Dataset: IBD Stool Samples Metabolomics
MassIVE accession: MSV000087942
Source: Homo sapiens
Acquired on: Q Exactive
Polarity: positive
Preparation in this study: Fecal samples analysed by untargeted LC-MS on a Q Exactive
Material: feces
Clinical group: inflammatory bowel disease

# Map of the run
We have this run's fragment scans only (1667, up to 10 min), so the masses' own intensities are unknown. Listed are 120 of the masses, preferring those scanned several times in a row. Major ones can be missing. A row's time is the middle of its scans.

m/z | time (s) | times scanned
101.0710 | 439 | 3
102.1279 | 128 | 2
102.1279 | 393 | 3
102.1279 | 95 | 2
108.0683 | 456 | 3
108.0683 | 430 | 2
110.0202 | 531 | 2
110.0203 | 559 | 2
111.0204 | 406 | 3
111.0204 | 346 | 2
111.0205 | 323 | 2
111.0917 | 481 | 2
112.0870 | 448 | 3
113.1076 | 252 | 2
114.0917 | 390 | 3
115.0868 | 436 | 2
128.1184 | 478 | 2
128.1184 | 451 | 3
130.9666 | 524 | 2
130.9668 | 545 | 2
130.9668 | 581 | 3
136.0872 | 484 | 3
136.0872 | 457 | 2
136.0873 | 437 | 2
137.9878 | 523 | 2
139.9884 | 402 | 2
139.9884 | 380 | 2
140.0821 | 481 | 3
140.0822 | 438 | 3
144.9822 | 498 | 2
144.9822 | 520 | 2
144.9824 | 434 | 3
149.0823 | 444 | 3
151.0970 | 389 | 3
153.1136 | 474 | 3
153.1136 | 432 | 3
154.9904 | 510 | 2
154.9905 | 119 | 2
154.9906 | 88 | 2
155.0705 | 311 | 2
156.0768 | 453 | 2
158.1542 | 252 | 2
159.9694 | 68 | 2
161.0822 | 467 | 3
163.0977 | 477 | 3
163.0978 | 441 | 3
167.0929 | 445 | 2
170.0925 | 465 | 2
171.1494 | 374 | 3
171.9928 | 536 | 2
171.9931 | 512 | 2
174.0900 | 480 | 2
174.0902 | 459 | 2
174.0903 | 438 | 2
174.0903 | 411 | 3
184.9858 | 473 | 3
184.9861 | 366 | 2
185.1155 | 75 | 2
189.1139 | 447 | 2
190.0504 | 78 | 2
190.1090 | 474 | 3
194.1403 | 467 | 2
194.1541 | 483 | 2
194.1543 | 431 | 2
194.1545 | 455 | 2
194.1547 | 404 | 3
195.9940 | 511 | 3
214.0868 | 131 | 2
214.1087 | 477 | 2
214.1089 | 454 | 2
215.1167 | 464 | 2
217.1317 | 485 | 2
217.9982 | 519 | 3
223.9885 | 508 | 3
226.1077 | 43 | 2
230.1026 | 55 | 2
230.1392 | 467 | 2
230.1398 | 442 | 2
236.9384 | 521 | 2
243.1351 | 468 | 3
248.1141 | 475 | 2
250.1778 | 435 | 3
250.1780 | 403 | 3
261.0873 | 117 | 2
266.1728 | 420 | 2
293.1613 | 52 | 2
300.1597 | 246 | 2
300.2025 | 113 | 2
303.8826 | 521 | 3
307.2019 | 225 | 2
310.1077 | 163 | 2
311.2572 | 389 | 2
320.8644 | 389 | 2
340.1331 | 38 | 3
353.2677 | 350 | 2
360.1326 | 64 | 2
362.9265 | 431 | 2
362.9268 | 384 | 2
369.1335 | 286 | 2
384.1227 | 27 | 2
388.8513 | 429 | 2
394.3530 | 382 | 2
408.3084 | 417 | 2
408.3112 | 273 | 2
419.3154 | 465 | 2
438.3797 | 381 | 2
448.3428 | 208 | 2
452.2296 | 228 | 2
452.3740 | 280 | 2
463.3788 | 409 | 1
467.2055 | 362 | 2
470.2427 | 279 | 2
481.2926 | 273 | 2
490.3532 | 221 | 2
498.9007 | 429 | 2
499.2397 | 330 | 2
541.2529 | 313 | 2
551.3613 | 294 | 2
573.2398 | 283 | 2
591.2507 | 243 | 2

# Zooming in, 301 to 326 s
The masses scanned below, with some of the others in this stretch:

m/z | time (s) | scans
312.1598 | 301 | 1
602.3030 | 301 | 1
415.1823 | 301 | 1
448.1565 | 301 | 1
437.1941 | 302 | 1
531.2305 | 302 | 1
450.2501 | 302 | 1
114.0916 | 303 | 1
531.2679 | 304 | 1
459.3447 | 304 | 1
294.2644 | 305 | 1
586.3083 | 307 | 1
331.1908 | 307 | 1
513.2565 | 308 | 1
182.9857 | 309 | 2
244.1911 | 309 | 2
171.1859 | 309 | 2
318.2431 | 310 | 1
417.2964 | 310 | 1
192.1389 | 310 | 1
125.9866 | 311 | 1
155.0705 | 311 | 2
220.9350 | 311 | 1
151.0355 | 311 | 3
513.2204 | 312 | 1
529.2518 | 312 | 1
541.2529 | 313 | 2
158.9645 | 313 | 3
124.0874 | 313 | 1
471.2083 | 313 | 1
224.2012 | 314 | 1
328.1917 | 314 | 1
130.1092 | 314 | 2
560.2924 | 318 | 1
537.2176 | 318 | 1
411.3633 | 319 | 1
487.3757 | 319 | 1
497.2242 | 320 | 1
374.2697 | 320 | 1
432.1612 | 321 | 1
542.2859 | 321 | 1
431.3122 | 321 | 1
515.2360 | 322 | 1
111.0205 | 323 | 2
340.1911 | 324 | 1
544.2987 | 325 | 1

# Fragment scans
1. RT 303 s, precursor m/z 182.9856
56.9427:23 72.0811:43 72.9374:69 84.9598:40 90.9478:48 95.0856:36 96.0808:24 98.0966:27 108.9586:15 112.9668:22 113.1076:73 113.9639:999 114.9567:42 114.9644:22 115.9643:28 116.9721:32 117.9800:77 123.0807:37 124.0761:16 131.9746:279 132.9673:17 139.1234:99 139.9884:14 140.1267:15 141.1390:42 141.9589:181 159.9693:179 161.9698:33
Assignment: Reads as inorganic or metal-containing ion.

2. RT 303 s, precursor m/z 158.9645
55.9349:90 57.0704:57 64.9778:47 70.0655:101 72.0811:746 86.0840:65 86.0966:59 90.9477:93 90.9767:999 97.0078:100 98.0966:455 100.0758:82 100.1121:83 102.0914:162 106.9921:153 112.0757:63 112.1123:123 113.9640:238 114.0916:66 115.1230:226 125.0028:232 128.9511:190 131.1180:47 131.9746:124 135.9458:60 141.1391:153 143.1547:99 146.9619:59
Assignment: Unknown.

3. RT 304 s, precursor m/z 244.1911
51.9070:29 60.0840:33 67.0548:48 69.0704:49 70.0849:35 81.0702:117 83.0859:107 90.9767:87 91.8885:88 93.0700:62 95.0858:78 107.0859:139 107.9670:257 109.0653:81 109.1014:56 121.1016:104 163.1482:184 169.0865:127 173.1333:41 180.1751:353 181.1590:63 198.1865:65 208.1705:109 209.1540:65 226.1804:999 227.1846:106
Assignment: Likely formula C13H25NO3 ([M+H]+, ion C13H26NO3+).
Chance of each structure for C13H25NO3 [M+H]+: 13-amino-13-oxotridecanoic acid, NC(=O)CCCCCCCCCCCC(=O)O (in silico), p=13% | N-Undecanoylglycine, CCCCCCCCCCC(=O)NCC(=O)O, p=5% | none of these, p=82%
Peak formulas, by exact mass: 67.0548 C5H7+ | 69.0704 C5H9+ | 81.0702 C6H9+ | 83.0859 C6H11+ | 93.0700 C7H9+ | 95.0858 C7H11+ | 107.0859 C8H11+ | 109.0653 C7H9O+ | 109.1014 C8H13+ | 121.1016 C9H13+ | 163.1482 C12H19+ | 173.1333 C13H17+ | 180.1751 C12H22N+ loss of CH2O2 + H2O | 181.1590 C12H21O+ loss of CH5NO2 | 198.1865 C12H24NO+ loss of CH2O2 | 208.1705 C13H22NO+ loss of 2 H2O | 209.1540 C13H21O2+ loss of H2O + NH3 | 226.1804 C13H24NO2+ loss of H2O

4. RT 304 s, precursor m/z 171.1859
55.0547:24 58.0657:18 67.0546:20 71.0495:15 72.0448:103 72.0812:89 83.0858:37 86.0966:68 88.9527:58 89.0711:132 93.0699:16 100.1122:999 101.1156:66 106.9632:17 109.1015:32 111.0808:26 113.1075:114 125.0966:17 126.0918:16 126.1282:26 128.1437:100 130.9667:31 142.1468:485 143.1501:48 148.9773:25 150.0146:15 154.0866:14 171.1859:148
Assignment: Likely formula C10H22N2 ([M+H]+, ion C10H23N2+).
Chance of each structure for C10H22N2 [M+H]+: N,N,N',N'-tetraethylethene-1,2-diamine, CCN(C=CN(CC)CC)CC, p=17% | none of these, p=83%
Peak formulas, by exact mass: 72.0812 C4H10N+ loss of C6H13N | 86.0966 C5H12N+ loss of C5H11N | 100.1122 C6H14N+ loss of C4H9N | 113.1075 C6H13N2+ loss of C4H10 | 128.1437 C8H18N+ loss of C2H5N | 171.1859 C10H23N2+ (precursor)

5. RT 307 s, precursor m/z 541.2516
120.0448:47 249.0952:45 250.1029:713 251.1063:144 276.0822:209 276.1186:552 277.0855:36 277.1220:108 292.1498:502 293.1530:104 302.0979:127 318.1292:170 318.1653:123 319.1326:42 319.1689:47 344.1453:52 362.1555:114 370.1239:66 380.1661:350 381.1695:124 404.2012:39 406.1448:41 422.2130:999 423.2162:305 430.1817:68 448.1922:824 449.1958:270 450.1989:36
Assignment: Ion formula C33H34FN2O4+; adduct and structure open.
Peak formulas, by exact mass: 120.0448 C7H6NO+ | 250.1029 C17H13FN+ | 276.1186 C19H15FN+ | 292.1498 C20H19FN+ | 318.1653 C22H21FN+ | 370.1239 C24H17FNO2+

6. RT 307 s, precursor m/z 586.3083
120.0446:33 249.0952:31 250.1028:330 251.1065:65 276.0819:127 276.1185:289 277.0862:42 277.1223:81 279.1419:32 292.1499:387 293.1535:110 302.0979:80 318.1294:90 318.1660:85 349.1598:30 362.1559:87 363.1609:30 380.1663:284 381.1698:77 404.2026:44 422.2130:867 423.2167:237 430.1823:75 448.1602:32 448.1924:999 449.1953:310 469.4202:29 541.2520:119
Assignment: Likely formula C35H40FN3O4 ([M+H]+, ion C35H41FN3O4+).
Peak formulas, by exact mass: 250.1028 C17H13FN+ | 276.1185 C19H15FN+ | 292.1499 C20H19FN+ | 318.1660 C22H21FN+ | 430.1823 C27H25FNO3+ | 448.1924 C27H27FNO4+ | 541.2520 C33H34FN2O4+ loss of C2H7N

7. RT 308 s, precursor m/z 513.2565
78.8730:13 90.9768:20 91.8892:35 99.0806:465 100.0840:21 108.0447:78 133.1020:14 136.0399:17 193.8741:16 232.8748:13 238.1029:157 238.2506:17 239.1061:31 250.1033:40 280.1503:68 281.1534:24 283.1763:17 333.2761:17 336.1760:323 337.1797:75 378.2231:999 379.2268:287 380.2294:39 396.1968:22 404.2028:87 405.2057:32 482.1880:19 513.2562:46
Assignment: Tentative composition C32H34FN2O3+. Another ion of the same compound would help confirm this.
Peak formulas, by exact mass: 99.0806 C6H11O+ | 108.0447 C6H6NO+ | 238.1029 C16H13FN+ | 250.1033 C17H13FN+ | 280.1503 C19H19FN+ | 513.2562 C32H34FN2O3+ (precursor)

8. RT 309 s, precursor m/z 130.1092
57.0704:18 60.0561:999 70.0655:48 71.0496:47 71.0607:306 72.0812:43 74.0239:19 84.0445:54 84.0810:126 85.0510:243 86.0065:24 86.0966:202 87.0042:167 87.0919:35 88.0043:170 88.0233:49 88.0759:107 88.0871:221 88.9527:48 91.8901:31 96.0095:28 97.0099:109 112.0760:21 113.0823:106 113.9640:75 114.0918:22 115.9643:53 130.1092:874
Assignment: Likely formula C4H11N5 ([M+H]+, ion C4H12N5+).
Peak formulas, by exact mass: 71.0607 C3H7N2+ loss of CH5N3 | 88.0871 C3H10N3+ loss of CH2N2 | 113.0823 C4H9N4+ loss of NH3 | 130.1092 C4H12N5+ (precursor)

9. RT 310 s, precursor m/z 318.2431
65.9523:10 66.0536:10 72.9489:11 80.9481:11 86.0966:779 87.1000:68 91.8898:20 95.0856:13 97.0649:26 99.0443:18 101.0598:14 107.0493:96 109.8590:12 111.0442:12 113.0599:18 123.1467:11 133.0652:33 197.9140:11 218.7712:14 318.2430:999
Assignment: Likely formula C20H31NO2 ([M+H]+, ion C20H32NO2+).
Chance of each structure for C20H31NO2 [M+H]+: 9-(4-hydroxyphenyl)-1-piperidin-1-ylnonan-1-one, O=C(CCCCCCCCc1ccc(O)cc1)N1CCCCC1, p=25% | none of these, p=75%
Peak formulas, by exact mass: 86.0966 C5H12N+ | 107.0493 C7H7O+ | 133.0652 C9H9O+ | 318.2430 C20H32NO2+ (precursor)

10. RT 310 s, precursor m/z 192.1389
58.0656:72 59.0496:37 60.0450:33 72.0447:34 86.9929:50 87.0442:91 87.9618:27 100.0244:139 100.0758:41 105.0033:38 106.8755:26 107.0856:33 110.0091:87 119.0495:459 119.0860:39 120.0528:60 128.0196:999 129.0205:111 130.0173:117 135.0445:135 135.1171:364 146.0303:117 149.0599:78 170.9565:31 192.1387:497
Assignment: Tentative composition C12H18NO+. Much of the strong signal is not assigned to this ion.

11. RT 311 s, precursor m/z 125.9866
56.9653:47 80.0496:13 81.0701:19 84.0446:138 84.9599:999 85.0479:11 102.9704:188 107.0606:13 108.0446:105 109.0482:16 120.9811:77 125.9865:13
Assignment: Probably not a sample metabolite as such: calcium adduct ion, CaC3H4NO2+.

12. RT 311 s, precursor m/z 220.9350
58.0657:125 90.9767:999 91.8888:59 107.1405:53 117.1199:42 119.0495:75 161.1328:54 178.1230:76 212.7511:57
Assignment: Reads as inorganic or metal-containing ion. A better scan would help confirm this.

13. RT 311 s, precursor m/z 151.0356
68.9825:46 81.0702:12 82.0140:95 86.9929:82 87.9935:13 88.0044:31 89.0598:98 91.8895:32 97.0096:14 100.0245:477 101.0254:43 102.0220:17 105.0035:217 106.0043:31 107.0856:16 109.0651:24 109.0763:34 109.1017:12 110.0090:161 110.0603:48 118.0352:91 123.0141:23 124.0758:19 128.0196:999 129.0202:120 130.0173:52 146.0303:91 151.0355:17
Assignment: Probably not a sample metabolite as such: magnesium adduct ion, MgC5H7N2O2+.

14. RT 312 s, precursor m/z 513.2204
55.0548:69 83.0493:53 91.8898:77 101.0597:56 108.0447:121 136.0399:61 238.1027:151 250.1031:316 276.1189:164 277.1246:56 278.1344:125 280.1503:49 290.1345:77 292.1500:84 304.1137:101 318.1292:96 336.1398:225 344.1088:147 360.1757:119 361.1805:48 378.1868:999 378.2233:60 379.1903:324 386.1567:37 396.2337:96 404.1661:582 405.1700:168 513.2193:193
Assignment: By mass alone: 108.0447 C6H6NO+, 101.0597 C5H9O2+, 83.0493 C5H7O+, 55.0548 C4H7+.

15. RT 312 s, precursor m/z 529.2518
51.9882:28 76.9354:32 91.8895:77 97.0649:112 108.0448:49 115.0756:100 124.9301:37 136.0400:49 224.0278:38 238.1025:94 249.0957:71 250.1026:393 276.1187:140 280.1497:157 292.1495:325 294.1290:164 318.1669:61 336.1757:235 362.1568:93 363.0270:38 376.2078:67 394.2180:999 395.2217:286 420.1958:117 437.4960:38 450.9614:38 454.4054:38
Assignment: Likely formula C32H33FN2O4 ([M+H]+, ion C32H34FN2O4+). Class: Pyrroles.
Chance of each structure for C32H33FN2O4 [M+H]+: CC(=O)CC(O)CCn1c(-c2ccc(F)cc2)c(-c2ccccc2)c(C(=O)Nc2ccccc2O)c1C(C)C (in silico), p=15% | CC(=O)CC(O)CCn1c(-c2ccc(F)cc2)c(-c2ccccc2)c(C(=O)Nc2ccc(O)cc2)c1C(C)C (in silico), p=6% | none of these, p=79%
Peak formulas, by exact mass: 97.0649 C6H9O+ | 115.0756 C6H11O2+ | 238.1025 C16H13FN+ | 250.1026 C17H13FN+ | 276.1187 C19H15FN+ | 280.1497 C19H19FN+ | 292.1495 C20H19FN+ | 318.1669 C22H21FN+ | 362.1568 C23H21FNO2+ | 420.1958 C29H26NO2+

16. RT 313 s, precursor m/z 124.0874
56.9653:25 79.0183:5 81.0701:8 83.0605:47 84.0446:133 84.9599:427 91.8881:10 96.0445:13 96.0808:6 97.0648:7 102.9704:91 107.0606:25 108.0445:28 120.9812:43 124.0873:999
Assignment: Tentative composition C6H10N3+. This spectrum alone may not be enough to confirm it.

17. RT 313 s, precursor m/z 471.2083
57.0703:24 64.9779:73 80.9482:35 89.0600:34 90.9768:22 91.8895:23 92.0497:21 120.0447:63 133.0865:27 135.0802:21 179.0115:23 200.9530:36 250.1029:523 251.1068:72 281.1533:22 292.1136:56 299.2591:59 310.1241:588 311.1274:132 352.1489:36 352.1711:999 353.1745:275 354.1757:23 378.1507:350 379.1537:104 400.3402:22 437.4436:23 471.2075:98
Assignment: Likely formula C29H27FN2O3 ([M+H]+, ion C29H28FN2O3+).
Chance of each structure for C29H27FN2O3 [M+H]+: CC(C)c1c(C(=O)Nc2ccccc2)c(-c2ccccc2)c(-c2ccc(F)cc2)n1CCC(=O)O (in silico), p=19% | none of these, p=81%
Peak formulas, by exact mass: 120.0447 C7H6NO+ | 250.1029 C17H13FN+ | 471.2075 C29H28FN2O3+ (precursor)

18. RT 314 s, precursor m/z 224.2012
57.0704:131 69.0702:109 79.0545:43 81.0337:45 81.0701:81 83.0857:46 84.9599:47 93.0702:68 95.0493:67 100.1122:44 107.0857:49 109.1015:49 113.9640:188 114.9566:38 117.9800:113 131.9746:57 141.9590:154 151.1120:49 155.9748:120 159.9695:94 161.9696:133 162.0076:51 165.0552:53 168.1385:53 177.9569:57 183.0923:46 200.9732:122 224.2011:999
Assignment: Ion formula C14H26NO+; adduct and structure open.

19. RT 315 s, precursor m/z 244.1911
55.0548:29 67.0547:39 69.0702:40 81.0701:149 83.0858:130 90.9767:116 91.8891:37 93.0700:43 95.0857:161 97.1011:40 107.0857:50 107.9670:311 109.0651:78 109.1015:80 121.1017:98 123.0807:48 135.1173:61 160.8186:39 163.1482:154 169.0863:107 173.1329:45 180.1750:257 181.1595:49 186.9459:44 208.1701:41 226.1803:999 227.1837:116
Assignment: Likely formula C13H25NO3 ([M+H]+, ion C13H26NO3+). Class: Fatty Acyls.
Chance of each structure for C13H25NO3 [M+H]+: 13-amino-13-oxotridecanoic acid, NC(=O)CCCCCCCCCCCC(=O)O (in silico), p=13% | N-Undecanoylglycine, CCCCCCCCCCC(=O)NCC(=O)O, p=5% | none of these, p=82%
Peak formulas, by exact mass: 69.0702 C5H9+ | 81.0701 C6H9+ | 83.0858 C6H11+ | 93.0700 C7H9+ | 95.0857 C7H11+ | 107.0857 C8H11+ | 109.0651 C7H9O+ | 109.1015 C8H13+ | 121.1017 C9H13+ | 123.0807 C8H11O+ | 135.1173 C10H15+ | 163.1482 C12H19+ | 173.1329 C13H17+ | 180.1750 C12H22N+ loss of CH2O2 + H2O | 181.1595 C12H21O+ loss of CH5NO2 | 208.1701 C13H22NO+ loss of 2 H2O | 226.1803 C13H24NO2+ loss of H2O

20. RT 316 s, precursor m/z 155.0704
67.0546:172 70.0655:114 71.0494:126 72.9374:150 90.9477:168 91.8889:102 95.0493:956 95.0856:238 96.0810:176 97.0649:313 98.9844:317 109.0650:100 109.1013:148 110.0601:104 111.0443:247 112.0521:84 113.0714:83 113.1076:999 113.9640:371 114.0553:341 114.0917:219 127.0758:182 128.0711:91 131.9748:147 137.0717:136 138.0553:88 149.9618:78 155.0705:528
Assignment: Precursor loses CO to 127.0758, CH2O2 to 109.0650, C2H4O2 to 95.0493. By mass alone: 127.0758 C7H11O2+, 114.0553 C5H8NO2+, 113.0714 C5H9N2O+, 111.0443 C6H7O2+, 110.0601 C6H8NO+, 109.0650 C7H9O+, 97.0649 C6H9O+, 95.0856 C7H11+, 95.0493 C6H7O+, 71.0494 C4H7O+, 67.0546 C5H7+.

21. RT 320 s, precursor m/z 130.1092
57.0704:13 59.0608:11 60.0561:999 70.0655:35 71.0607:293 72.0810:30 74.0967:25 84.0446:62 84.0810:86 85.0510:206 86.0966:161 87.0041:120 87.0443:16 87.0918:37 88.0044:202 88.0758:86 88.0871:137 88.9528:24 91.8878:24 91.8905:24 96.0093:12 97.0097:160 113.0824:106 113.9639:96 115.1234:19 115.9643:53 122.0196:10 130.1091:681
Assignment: Likely formula C4H11N5 ([M+H]+, ion C4H12N5+).
Peak formulas, by exact mass: 71.0607 C3H7N2+ loss of CH5N3 | 88.0871 C3H10N3+ loss of CH2N2 | 113.0824 C4H9N4+ loss of NH3 | 130.1091 C4H12N5+ (precursor)

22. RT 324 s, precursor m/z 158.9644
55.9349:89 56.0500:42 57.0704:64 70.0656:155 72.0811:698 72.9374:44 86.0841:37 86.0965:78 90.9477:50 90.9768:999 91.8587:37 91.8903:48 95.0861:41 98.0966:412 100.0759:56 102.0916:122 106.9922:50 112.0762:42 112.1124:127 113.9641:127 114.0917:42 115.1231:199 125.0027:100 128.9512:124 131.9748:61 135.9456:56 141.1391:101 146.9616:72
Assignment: Reads as salt cluster ion. A better scan would help confirm this.

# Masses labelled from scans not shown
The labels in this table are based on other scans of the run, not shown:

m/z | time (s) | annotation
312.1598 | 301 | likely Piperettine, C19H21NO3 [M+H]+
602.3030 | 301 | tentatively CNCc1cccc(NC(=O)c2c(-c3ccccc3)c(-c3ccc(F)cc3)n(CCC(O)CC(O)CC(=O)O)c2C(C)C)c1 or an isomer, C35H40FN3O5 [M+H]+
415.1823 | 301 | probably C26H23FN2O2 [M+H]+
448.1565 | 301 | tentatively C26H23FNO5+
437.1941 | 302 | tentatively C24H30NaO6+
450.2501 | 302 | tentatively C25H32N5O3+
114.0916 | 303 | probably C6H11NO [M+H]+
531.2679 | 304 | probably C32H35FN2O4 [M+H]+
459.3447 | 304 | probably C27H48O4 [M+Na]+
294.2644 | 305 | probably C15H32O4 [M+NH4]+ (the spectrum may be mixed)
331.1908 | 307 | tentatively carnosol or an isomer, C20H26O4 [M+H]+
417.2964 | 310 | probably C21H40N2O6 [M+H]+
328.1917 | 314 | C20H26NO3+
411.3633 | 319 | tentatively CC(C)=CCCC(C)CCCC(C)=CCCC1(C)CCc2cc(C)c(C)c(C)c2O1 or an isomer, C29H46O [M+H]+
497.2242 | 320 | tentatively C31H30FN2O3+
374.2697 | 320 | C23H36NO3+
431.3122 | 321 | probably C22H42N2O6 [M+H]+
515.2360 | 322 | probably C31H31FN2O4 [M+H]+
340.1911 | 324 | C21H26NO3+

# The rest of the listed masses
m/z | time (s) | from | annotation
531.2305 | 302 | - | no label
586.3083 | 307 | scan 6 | probably C35H40FN3O4 [M+H]+
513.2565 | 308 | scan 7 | tentatively C32H34FN2O3+
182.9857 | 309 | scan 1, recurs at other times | probably an inorganic or metal-containing ion (perhaps background, or a peak's tail)
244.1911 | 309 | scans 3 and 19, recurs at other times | probably C13H25NO3 [M+H]+ (perhaps background, or a peak's tail)
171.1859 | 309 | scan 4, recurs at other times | probably C10H22N2 [M+H]+ (perhaps background, or a peak's tail)
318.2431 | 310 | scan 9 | probably C20H31NO2 [M+H]+
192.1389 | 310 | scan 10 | tentatively C12H18NO+ (the spectrum may be mixed)
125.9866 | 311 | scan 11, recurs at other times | probably a calcium adduct ion (perhaps background, or a peak's tail)
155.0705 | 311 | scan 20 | no label
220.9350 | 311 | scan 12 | probably an inorganic or metal-containing ion
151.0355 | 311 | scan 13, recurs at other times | probably a magnesium adduct ion (perhaps background, or a peak's tail)
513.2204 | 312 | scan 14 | no label
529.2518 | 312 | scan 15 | probably C32H33FN2O4 [M+H]+
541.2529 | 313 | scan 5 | C33H34FN2O4+
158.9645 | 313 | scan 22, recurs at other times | probably a salt cluster ion (perhaps background, or a peak's tail)
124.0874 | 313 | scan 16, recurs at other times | tentatively C6H10N3+ (perhaps background, or a peak's tail)
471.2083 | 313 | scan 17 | probably C29H27FN2O3 [M+H]+
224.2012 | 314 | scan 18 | probably C14H26NO+
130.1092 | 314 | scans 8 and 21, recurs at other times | probably C4H11N5 [M+H]+ (perhaps background, or a peak's tail)
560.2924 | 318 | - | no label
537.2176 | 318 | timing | probably [M+Na]+ of the molecule that gives 515.2360 (C31H31FN2O4)
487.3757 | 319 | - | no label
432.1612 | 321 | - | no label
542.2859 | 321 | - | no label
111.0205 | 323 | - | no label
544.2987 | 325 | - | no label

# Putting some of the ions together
- At 322 s, 2 masses probably come from one molecule, C31H31FN2O4: 515.2360 [M+H]+ and 537.2176 [M+Na]+.